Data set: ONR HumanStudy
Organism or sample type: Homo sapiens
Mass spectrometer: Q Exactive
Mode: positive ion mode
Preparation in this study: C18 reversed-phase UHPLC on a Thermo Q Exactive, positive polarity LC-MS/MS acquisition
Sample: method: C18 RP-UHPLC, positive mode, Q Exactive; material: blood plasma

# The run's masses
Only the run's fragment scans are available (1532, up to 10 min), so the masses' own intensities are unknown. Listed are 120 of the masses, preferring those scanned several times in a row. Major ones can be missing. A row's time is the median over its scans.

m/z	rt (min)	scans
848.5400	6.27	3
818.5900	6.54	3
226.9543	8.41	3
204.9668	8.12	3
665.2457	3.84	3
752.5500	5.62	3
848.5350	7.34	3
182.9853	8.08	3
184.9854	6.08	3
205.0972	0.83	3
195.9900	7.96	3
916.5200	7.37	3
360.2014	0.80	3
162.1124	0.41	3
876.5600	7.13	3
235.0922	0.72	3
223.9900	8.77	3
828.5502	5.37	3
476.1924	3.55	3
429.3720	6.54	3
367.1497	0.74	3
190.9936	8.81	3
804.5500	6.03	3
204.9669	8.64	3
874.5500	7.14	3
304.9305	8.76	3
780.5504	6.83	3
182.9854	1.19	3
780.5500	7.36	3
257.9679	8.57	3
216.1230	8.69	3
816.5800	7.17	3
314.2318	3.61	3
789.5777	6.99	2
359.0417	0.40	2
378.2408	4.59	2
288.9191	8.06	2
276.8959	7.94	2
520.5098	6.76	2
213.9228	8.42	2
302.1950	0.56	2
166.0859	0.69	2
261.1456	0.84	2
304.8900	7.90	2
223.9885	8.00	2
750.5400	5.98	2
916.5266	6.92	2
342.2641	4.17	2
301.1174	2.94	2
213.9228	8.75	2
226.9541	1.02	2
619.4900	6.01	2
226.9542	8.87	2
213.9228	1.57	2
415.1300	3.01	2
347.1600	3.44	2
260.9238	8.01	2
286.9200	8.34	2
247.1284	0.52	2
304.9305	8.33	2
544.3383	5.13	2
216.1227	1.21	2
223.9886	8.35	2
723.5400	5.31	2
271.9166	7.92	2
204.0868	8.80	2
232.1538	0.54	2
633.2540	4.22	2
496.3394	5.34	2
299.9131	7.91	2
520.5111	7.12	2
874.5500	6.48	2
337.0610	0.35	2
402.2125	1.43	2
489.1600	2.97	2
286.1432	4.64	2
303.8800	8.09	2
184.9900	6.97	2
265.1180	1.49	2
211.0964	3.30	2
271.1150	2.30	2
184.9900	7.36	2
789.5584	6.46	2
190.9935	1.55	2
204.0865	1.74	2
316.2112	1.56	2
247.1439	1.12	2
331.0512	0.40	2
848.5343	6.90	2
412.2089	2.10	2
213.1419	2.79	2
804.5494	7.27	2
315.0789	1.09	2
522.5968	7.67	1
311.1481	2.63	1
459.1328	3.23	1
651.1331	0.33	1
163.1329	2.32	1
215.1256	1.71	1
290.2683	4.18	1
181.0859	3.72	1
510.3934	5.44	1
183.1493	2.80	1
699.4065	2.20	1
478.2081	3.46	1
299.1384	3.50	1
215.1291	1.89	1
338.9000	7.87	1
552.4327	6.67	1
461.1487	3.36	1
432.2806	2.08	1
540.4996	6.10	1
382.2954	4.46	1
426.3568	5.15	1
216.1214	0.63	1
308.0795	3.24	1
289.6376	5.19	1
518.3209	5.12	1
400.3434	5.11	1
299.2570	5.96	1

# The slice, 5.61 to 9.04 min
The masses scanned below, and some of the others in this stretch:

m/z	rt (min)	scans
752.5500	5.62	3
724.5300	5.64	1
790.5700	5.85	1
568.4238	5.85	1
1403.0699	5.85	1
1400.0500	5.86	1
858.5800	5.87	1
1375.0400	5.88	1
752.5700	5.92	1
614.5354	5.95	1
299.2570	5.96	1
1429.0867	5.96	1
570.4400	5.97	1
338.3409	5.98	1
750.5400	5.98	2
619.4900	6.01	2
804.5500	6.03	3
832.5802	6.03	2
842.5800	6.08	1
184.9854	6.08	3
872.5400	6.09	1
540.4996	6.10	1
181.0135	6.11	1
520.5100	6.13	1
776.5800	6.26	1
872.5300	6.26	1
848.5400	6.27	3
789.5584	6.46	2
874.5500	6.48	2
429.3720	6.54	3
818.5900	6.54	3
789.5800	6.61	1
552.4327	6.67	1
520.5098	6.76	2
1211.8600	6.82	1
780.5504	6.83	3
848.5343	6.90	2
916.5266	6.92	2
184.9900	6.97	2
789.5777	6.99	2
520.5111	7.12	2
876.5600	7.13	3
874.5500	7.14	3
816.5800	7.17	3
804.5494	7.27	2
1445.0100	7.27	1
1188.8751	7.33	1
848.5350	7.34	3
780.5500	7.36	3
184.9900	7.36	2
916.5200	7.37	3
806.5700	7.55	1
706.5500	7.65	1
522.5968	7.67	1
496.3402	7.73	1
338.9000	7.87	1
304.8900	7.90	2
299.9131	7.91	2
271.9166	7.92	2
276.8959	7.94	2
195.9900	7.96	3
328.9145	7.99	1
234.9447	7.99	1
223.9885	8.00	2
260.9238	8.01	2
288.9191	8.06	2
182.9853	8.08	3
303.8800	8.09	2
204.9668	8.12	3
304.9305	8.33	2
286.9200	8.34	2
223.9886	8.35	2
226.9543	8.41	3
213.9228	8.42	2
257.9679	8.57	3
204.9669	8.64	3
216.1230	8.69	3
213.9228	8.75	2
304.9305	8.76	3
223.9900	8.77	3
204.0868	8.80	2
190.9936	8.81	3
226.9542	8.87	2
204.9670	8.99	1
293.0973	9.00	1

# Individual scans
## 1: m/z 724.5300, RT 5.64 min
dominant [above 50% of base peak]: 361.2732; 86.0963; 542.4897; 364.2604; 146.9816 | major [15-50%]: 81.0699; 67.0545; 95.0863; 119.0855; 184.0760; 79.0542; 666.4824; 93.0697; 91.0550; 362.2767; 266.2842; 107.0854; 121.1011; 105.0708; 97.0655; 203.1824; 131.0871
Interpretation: Tentative composition C41H75NO7P+. Estimated probability 0.82.
Assigned peaks: m/z 67.0545 C5H7+ | m/z 79.0542 C6H7+ | m/z 81.0699 C6H9+ | m/z 86.0963 C5H12N+ | m/z 91.0550 C7H7+ | m/z 93.0697 C7H9+ | m/z 95.0863 C7H11+ | m/z 97.0655 C6H9O+ | m/z 107.0854 C8H11+ | m/z 119.0855 C9H11+ | m/z 121.1011 C9H13+ | m/z 184.0760 C12H10NO+ | m/z 266.2842 C18H36N+ | m/z 361.2732 C23H37O3+ | m/z 364.2604 C18H39NO4P+ | m/z 666.4824 C38H69NO6P+

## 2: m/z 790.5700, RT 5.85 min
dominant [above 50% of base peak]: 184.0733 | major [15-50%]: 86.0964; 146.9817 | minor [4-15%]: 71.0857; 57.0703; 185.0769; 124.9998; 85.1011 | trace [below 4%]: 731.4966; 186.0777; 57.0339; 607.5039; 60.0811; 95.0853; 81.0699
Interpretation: Tentative composition C44H82NNaO7P+. Estimated probability 0.56.
Assigned peaks: m/z 57.0703 C4H9+ | m/z 71.0857 C5H11+ | m/z 85.1011 C6H13+ | m/z 86.0964 C5H12N+ | m/z 146.9817 C2H5NaO4P+

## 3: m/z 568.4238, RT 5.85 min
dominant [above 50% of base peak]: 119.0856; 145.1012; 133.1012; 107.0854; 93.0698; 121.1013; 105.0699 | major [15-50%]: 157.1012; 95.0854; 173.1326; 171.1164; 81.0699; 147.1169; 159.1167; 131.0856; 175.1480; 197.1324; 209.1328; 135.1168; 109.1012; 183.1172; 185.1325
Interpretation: By mass alone: 173.1326 C13H17+, 171.1164 C13H15+, 159.1167 C12H15+, 157.1012 C12H13+, 147.1169 C11H15+, 145.1012 C11H13+, 135.1168 C10H15+, 133.1012 C10H13+, 131.0856 C10H11+, 121.1013 C9H13+, 119.0856 C9H11+, 109.1012 C8H13+, 107.0854 C8H11+, 105.0699 C8H9+, 95.0854 C7H11+, 93.0698 C7H9+, 81.0699 C6H9+. Ranked ion formulas (unconfirmed): C32H58NO7+ 0.19.

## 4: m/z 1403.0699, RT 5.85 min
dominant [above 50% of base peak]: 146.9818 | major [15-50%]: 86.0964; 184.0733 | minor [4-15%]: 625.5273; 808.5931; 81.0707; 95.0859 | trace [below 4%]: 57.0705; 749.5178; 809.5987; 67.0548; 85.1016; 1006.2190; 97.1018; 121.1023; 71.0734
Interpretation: By mass alone: 95.0859 C7H11+, 86.0964 C5H12N+, 81.0707 C6H9+.

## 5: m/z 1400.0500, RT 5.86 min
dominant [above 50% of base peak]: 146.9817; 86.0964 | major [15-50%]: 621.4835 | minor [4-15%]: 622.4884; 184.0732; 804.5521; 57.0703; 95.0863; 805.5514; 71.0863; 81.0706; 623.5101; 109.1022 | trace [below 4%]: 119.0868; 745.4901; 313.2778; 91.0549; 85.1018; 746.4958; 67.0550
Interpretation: Ion formula C78H149N2O14P2+; adduct and structure open. This ion alone may not settle the call. Some main peaks are unassigned, so the spectrum may be mixed.

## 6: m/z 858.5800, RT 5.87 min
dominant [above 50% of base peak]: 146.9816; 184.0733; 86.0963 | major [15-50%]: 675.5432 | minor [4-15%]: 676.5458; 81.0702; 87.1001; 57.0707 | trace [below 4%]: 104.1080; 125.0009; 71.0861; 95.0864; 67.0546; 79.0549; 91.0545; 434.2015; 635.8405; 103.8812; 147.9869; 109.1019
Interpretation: By mass alone: 86.0963 C5H12N+, 81.0702 C6H9+.

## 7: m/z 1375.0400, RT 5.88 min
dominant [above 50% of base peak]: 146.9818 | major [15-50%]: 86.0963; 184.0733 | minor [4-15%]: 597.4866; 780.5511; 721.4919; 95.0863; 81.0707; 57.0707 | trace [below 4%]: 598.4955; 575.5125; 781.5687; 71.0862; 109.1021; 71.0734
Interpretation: By mass alone: 95.0863 C7H11+, 86.0963 C5H12N+, 81.0707 C6H9+, 57.0707 C4H9+.

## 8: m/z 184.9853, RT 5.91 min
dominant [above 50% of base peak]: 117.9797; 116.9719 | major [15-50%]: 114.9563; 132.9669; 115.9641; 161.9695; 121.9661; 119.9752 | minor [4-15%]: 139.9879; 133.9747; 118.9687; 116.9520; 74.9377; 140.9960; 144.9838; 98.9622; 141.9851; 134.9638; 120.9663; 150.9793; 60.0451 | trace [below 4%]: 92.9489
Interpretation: Likely inorganic or metal-containing ion. Estimated probability 0.80.

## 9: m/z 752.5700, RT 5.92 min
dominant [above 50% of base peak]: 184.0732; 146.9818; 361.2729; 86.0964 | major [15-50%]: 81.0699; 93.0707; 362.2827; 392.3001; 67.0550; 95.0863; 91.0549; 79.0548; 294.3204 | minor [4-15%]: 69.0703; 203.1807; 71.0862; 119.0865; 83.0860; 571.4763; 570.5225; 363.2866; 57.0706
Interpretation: By mass alone: 95.0863 C7H11+, 93.0707 C7H9+, 91.0549 C7H7+, 86.0964 C5H12N+, 83.0860 C6H11+, 81.0699 C6H9+, 79.0548 C6H7+, 71.0862 C5H11+, 69.0703 C5H9+, 67.0550 C5H7+, 57.0706 C4H9+. Often a marker: 91.0549 (benzyl or tropylium); isomers are possible.

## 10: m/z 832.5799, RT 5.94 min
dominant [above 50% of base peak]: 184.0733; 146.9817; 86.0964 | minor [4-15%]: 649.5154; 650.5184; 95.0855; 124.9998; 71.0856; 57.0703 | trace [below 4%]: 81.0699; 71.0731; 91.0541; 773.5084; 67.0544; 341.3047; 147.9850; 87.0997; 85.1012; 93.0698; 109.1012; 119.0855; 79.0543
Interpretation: Tentative composition C46H84NNaO8P+. Estimated probability 0.81.
Assigned peaks: m/z 57.0703 C4H9+ | m/z 71.0856 C5H11+ | m/z 86.0964 C5H12N+ | m/z 95.0855 C7H11+ | m/z 146.9817 C2H5NaO4P+

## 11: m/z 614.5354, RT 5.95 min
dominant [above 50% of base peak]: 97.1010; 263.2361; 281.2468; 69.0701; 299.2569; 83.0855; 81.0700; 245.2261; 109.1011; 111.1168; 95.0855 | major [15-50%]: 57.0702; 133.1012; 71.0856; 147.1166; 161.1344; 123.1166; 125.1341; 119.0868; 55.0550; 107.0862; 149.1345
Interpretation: Tentative composition C36H72NO6+. Estimated probability 0.62.
Assigned peaks: m/z 55.0550 C4H7+ | m/z 57.0702 C4H9+ | m/z 69.0701 C5H9+ | m/z 71.0856 C5H11+ | m/z 81.0700 C6H9+ | m/z 83.0855 C6H11+ | m/z 95.0855 C7H11+ | m/z 97.1010 C7H13+ | m/z 107.0862 C8H11+ | m/z 109.1011 C8H13+ | m/z 111.1168 C8H15+ | m/z 123.1166 C9H15+ | m/z 133.1012 C10H13+ | m/z 147.1166 C11H15+ | m/z 245.2261 C18H29+ | m/z 263.2361 C18H31O+ | m/z 281.2468 C18H33O2+ | m/z 299.2569 C18H35O3+

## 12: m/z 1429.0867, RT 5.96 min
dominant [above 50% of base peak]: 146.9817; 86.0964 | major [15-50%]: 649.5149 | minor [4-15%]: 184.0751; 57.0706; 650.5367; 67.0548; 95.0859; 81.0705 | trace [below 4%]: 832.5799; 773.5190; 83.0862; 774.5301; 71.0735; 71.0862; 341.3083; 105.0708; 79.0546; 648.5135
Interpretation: Tentative composition C76H156N3O16P2+. This ion alone may not settle the call.

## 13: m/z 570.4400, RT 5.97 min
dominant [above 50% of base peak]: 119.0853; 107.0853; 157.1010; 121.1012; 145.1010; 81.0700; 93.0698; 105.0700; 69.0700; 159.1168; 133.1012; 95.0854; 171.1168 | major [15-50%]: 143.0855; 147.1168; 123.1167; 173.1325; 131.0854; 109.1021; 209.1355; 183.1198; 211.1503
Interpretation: By mass alone: 173.1325 C13H17+, 171.1168 C13H15+, 159.1168 C12H15+, 157.1010 C12H13+, 147.1168 C11H15+, 145.1010 C11H13+, 143.0855 C11H11+, 133.1012 C10H13+, 131.0854 C10H11+, 123.1167 C9H15+, 121.1012 C9H13+, 119.0853 C9H11+, 107.0853 C8H11+, 105.0700 C8H9+, 95.0854 C7H11+, 93.0698 C7H9+, 81.0700 C6H9+, 69.0700 C5H9+.

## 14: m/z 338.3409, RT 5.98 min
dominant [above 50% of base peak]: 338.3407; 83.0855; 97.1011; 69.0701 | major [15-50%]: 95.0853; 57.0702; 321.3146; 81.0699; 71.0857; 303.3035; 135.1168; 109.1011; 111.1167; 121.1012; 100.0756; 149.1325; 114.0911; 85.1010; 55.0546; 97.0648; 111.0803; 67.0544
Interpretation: Likely formula C22H43NO ([M+H]+, ion C22H44NO+). Estimated probability 0.94.
Assigned peaks: m/z 55.0546 C4H7+ | m/z 57.0702 C4H9+ | m/z 67.0544 C5H7+ | m/z 69.0701 C5H9+ | m/z 71.0857 C5H11+ | m/z 81.0699 C6H9+ | m/z 83.0855 C6H11+ | m/z 85.1010 C6H13+ | m/z 95.0853 C7H11+ | m/z 97.0648 C6H9O+ | m/z 97.1011 C7H13+ | m/z 100.0756 C5H10NO+ | m/z 109.1011 C8H13+ | m/z 111.0803 C7H11O+ | m/z 111.1167 C8H15+ | m/z 114.0911 C6H12NO+ | m/z 121.1012 C9H13+ | m/z 135.1168 C10H15+ | m/z 149.1325 C11H17+ | m/z 303.3035 C22H39+ | m/z 321.3146 C22H41O+ | m/z 338.3407 C22H44NO+ precursor

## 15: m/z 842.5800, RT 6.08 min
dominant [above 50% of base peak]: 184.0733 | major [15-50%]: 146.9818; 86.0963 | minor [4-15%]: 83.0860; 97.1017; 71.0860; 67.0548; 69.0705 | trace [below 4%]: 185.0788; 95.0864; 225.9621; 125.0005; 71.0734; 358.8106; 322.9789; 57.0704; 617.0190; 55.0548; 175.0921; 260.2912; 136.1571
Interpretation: Tentative composition C46H87KNNaO6P+. This ion alone may not settle the call. Estimated probability 0.70.
Assigned peaks: m/z 67.0548 C5H7+ | m/z 69.0705 C5H9+ | m/z 71.0860 C5H11+ | m/z 83.0860 C6H11+ | m/z 86.0963 C5H12N+ | m/z 97.1017 C7H13+ | m/z 146.9818 C2H5NaO4P+

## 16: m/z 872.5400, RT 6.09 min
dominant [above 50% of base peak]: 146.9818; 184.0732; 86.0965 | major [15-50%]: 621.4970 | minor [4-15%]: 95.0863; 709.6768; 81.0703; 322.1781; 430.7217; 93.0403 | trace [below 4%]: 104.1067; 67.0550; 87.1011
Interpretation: By mass alone: 95.0863 C7H11+, 86.0965 C5H12N+, 81.0703 C6H9+.

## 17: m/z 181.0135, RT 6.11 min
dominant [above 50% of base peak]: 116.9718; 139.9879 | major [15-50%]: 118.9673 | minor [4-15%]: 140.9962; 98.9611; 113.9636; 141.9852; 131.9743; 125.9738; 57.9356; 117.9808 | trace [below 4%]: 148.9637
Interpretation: Likely inorganic or metal-containing ion. Estimated probability 0.80.

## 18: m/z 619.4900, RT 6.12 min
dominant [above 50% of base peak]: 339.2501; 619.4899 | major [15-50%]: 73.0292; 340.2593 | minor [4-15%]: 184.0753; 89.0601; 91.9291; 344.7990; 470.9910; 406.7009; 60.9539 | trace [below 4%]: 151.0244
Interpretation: By mass alone: 73.0292 C3H5O2+. Ranked ion formulas (unconfirmed): C33H67N2O8+ 0.09.

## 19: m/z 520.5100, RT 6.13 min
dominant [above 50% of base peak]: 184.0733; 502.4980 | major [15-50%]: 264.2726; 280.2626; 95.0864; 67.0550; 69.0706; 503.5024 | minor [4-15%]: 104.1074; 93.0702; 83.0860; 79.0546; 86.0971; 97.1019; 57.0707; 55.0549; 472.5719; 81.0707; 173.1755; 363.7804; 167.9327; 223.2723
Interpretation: Mass differences fit H2O to 502.4980. By mass alone: 173.1755 C8H21N4+, 104.1074 C5H14NO+, 97.1019 C7H13+, 95.0864 C7H11+, 93.0702 C7H9+, 86.0971 C5H12N+, 83.0860 C6H11+, 81.0707 C6H9+, 79.0546 C6H7+, 69.0706 C5H9+, 67.0550 C5H7+, 57.0707 C4H9+, 55.0549 C4H7+.

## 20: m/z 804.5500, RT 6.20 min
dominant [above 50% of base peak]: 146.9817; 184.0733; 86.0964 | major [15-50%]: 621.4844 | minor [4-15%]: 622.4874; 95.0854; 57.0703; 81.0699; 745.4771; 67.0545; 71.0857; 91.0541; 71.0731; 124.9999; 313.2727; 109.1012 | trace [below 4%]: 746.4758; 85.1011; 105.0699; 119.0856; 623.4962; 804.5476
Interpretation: Likely formula C44H80NO8P ([M+Na]+, ion C44H80NNaO8P+). Estimated probability 0.76.
Assigned peaks: m/z 57.0703 C4H9+ | m/z 67.0545 C5H7+ | m/z 71.0857 C5H11+ | m/z 81.0699 C6H9+ | m/z 86.0964 C5H12N+ | m/z 91.0541 C7H7+ | m/z 95.0854 C7H11+ | m/z 109.1012 C8H13+ | m/z 146.9817 C2H5NaO4P+ | m/z 313.2727 C19H37O3+ | m/z 745.4771 C41H71NaO8P+ | m/z 804.5476 C44H80NNaO8P+ precursor

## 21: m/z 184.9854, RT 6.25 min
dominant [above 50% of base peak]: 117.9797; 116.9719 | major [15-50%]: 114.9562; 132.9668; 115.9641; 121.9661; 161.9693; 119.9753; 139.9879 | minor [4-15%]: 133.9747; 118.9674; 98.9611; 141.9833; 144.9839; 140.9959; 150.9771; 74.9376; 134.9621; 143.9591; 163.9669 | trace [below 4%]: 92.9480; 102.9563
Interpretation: Likely inorganic or metal-containing ion. Estimated probability 0.80.

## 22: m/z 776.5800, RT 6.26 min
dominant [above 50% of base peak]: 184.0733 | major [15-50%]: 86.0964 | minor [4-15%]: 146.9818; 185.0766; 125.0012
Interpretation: Likely formula C42H82NO9P ([M+H]+, ion C42H83NO9P+). Estimated probability 0.84.
Assigned peaks: m/z 86.0964 C5H12N+ | m/z 184.0733 C5H15NO4P+

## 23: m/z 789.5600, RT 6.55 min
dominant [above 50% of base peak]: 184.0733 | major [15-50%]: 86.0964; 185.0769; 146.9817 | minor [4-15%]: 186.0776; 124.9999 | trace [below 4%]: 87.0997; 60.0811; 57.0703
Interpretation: Tentative composition C44H80NNaO7P+. Estimated probability 0.87. Likely class: Glycerophospholipids. What was isolated is the M+1 isotope of that ion.

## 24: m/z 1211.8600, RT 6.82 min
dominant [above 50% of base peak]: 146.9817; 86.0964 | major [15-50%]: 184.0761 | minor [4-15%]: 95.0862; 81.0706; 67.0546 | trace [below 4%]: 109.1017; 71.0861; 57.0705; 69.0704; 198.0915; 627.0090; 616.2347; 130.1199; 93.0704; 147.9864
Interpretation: By mass alone: 95.0862 C7H11+, 86.0964 C5H12N+, 81.0706 C6H9+, 67.0546 C5H7+.

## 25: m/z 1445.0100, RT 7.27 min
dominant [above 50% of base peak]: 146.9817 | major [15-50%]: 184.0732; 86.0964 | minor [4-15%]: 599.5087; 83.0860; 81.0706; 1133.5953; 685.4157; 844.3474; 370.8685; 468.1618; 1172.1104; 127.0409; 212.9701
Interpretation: By mass alone: 86.0964 C5H12N+, 83.0860 C6H11+, 81.0706 C6H9+.

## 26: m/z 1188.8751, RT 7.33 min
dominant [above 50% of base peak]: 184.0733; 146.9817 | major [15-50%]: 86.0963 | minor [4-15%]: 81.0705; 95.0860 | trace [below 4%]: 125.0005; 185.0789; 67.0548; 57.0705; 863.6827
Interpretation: By mass alone: 95.0860 C7H11+, 86.0963 C5H12N+, 81.0705 C6H9+.

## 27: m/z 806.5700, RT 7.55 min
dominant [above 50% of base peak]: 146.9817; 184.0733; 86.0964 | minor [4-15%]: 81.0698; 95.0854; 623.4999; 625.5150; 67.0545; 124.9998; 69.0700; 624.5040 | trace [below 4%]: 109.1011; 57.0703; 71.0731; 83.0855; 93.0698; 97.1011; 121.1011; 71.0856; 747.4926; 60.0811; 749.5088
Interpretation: Tentative composition C44H82NNaO8P+. Estimated probability 0.88. Likely class: Glycerophospholipids.
Assigned peaks: m/z 67.0545 C5H7+ | m/z 69.0700 C5H9+ | m/z 81.0698 C6H9+ | m/z 86.0964 C5H12N+ | m/z 95.0854 C7H11+ | m/z 146.9817 C2H5NaO4P+

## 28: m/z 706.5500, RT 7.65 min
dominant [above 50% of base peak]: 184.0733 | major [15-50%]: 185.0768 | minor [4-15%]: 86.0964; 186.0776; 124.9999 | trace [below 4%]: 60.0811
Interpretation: By mass alone: 86.0964 C5H12N+. Ranked ion formulas (unconfirmed): C37H77N3O7P+ 0.19.

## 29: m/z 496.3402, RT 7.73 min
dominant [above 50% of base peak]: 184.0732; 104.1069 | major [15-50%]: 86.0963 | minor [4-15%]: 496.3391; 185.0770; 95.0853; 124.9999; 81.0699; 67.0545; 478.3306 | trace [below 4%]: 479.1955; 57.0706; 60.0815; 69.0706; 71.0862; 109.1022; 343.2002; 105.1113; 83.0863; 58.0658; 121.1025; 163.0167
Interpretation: LPC 16:0, C24H50NO7P, [M+H]+; lysophosphatidylcholine by its class-specific fragments.
Assigned peaks: m/z 67.0545 C5H7+ | m/z 81.0699 C6H9+ | m/z 86.0963 C5H12N+ | m/z 95.0853 C7H11+ | m/z 104.1069 C5H14NO+ | m/z 124.9999 C2H6O4P+ | m/z 184.0732 C5H15NO4P+ | m/z 478.3306 C24H49NO6P+ | m/z 496.3391 C24H51NO7P+ precursor

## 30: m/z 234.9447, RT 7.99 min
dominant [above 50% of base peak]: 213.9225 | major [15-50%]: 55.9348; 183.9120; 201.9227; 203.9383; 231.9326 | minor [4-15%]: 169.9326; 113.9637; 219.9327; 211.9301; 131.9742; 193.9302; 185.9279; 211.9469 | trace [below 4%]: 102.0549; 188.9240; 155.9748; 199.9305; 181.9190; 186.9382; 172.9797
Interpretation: Likely inorganic or metal-containing ion. Estimated probability 0.80.

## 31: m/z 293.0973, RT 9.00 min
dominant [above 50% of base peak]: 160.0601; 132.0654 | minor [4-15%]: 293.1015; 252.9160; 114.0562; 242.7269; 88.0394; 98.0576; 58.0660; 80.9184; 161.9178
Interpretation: [M+H]+ of C10H16N2O8; probably EDTA, O=C(O)CN(CCN(CC(=O)O)CC(=O)O)CC(=O)O or a near isomer. Estimated probability 0.83.
Assigned peaks: m/z 58.0660 C3H8N+ | m/z 88.0394 C3H6NO2+ | m/z 132.0654 C5H10NO3+ | m/z 160.0601 C6H10NO4+
Ranked candidates for C10H16N2O8 [M+H]+: EDTA, O=C(O)CN(CCN(CC(=O)O)CC(=O)O)CC(=O)O, p=0.46 | not listed, p=0.54

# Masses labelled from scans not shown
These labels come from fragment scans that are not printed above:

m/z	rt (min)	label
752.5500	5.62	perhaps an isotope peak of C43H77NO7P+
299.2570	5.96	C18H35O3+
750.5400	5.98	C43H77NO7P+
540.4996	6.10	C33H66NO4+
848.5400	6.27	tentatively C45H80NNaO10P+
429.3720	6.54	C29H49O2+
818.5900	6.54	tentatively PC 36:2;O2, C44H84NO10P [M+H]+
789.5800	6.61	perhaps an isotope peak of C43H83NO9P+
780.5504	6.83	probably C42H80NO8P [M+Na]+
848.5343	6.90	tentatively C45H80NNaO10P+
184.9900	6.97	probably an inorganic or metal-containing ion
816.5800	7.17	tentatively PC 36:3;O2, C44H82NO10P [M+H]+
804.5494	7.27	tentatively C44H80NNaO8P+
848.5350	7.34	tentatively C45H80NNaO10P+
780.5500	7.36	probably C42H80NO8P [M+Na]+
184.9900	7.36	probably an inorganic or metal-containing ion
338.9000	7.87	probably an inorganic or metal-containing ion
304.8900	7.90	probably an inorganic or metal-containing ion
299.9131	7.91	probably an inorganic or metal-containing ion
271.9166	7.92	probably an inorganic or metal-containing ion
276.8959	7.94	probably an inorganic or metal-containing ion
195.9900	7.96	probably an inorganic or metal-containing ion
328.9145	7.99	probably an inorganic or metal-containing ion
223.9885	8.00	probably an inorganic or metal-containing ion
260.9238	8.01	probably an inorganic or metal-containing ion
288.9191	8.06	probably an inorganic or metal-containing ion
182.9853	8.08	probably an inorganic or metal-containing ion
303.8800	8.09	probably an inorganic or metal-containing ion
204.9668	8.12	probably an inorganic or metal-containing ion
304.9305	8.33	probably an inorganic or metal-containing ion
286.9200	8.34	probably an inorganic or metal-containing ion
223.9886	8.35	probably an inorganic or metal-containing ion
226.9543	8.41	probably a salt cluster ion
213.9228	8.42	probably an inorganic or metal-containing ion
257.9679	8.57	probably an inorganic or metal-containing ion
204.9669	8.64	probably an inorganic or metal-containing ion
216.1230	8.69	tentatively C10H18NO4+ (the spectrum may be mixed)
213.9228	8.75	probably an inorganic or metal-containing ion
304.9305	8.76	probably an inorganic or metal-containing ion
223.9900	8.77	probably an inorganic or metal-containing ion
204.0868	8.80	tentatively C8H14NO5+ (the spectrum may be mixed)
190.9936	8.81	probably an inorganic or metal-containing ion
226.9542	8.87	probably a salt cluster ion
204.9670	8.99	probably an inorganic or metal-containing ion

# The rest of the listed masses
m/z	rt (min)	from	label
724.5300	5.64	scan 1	tentatively C41H75NO7P+
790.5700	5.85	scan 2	tentatively C44H82NNaO7P+
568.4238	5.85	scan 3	unknown
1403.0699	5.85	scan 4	unknown
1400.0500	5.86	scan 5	probably C78H149N2O14P2+ (the spectrum may be mixed)
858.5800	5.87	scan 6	unknown
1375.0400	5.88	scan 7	unknown
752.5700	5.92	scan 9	unknown
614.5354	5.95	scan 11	tentatively C36H72NO6+
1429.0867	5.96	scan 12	tentatively C76H156N3O16P2+
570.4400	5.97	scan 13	unknown
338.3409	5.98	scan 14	probably C22H43NO [M+H]+
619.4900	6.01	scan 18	unknown
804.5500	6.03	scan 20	probably C44H80NO8P [M+Na]+
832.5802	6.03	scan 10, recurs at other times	tentatively C46H84NNaO8P+ (perhaps background, or a peak's tail)
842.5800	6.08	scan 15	tentatively C46H87KNNaO6P+
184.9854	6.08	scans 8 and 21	probably an inorganic or metal-containing ion
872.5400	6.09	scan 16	unknown
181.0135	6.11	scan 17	probably an inorganic or metal-containing ion
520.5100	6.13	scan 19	unknown
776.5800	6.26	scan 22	probably C42H82NO9P [M+H]+
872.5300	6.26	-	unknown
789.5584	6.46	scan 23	perhaps an isotope peak of C44H80NNaO7P+
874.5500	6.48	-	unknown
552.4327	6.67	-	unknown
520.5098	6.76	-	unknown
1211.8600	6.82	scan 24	unknown
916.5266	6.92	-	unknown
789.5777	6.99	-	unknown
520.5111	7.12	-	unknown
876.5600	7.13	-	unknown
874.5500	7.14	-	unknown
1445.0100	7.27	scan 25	unknown
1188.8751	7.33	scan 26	unknown
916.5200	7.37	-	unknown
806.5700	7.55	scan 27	tentatively C44H82NNaO8P+
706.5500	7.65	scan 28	unknown
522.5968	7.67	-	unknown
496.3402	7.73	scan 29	LPC 16:0, C24H50NO7P [M+H]+
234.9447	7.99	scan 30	probably an inorganic or metal-containing ion
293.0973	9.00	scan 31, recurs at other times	likely EDTA or an isomer, C10H16N2O8 [M+H]+, usually a lab contaminant (perhaps background, or a peak's tail)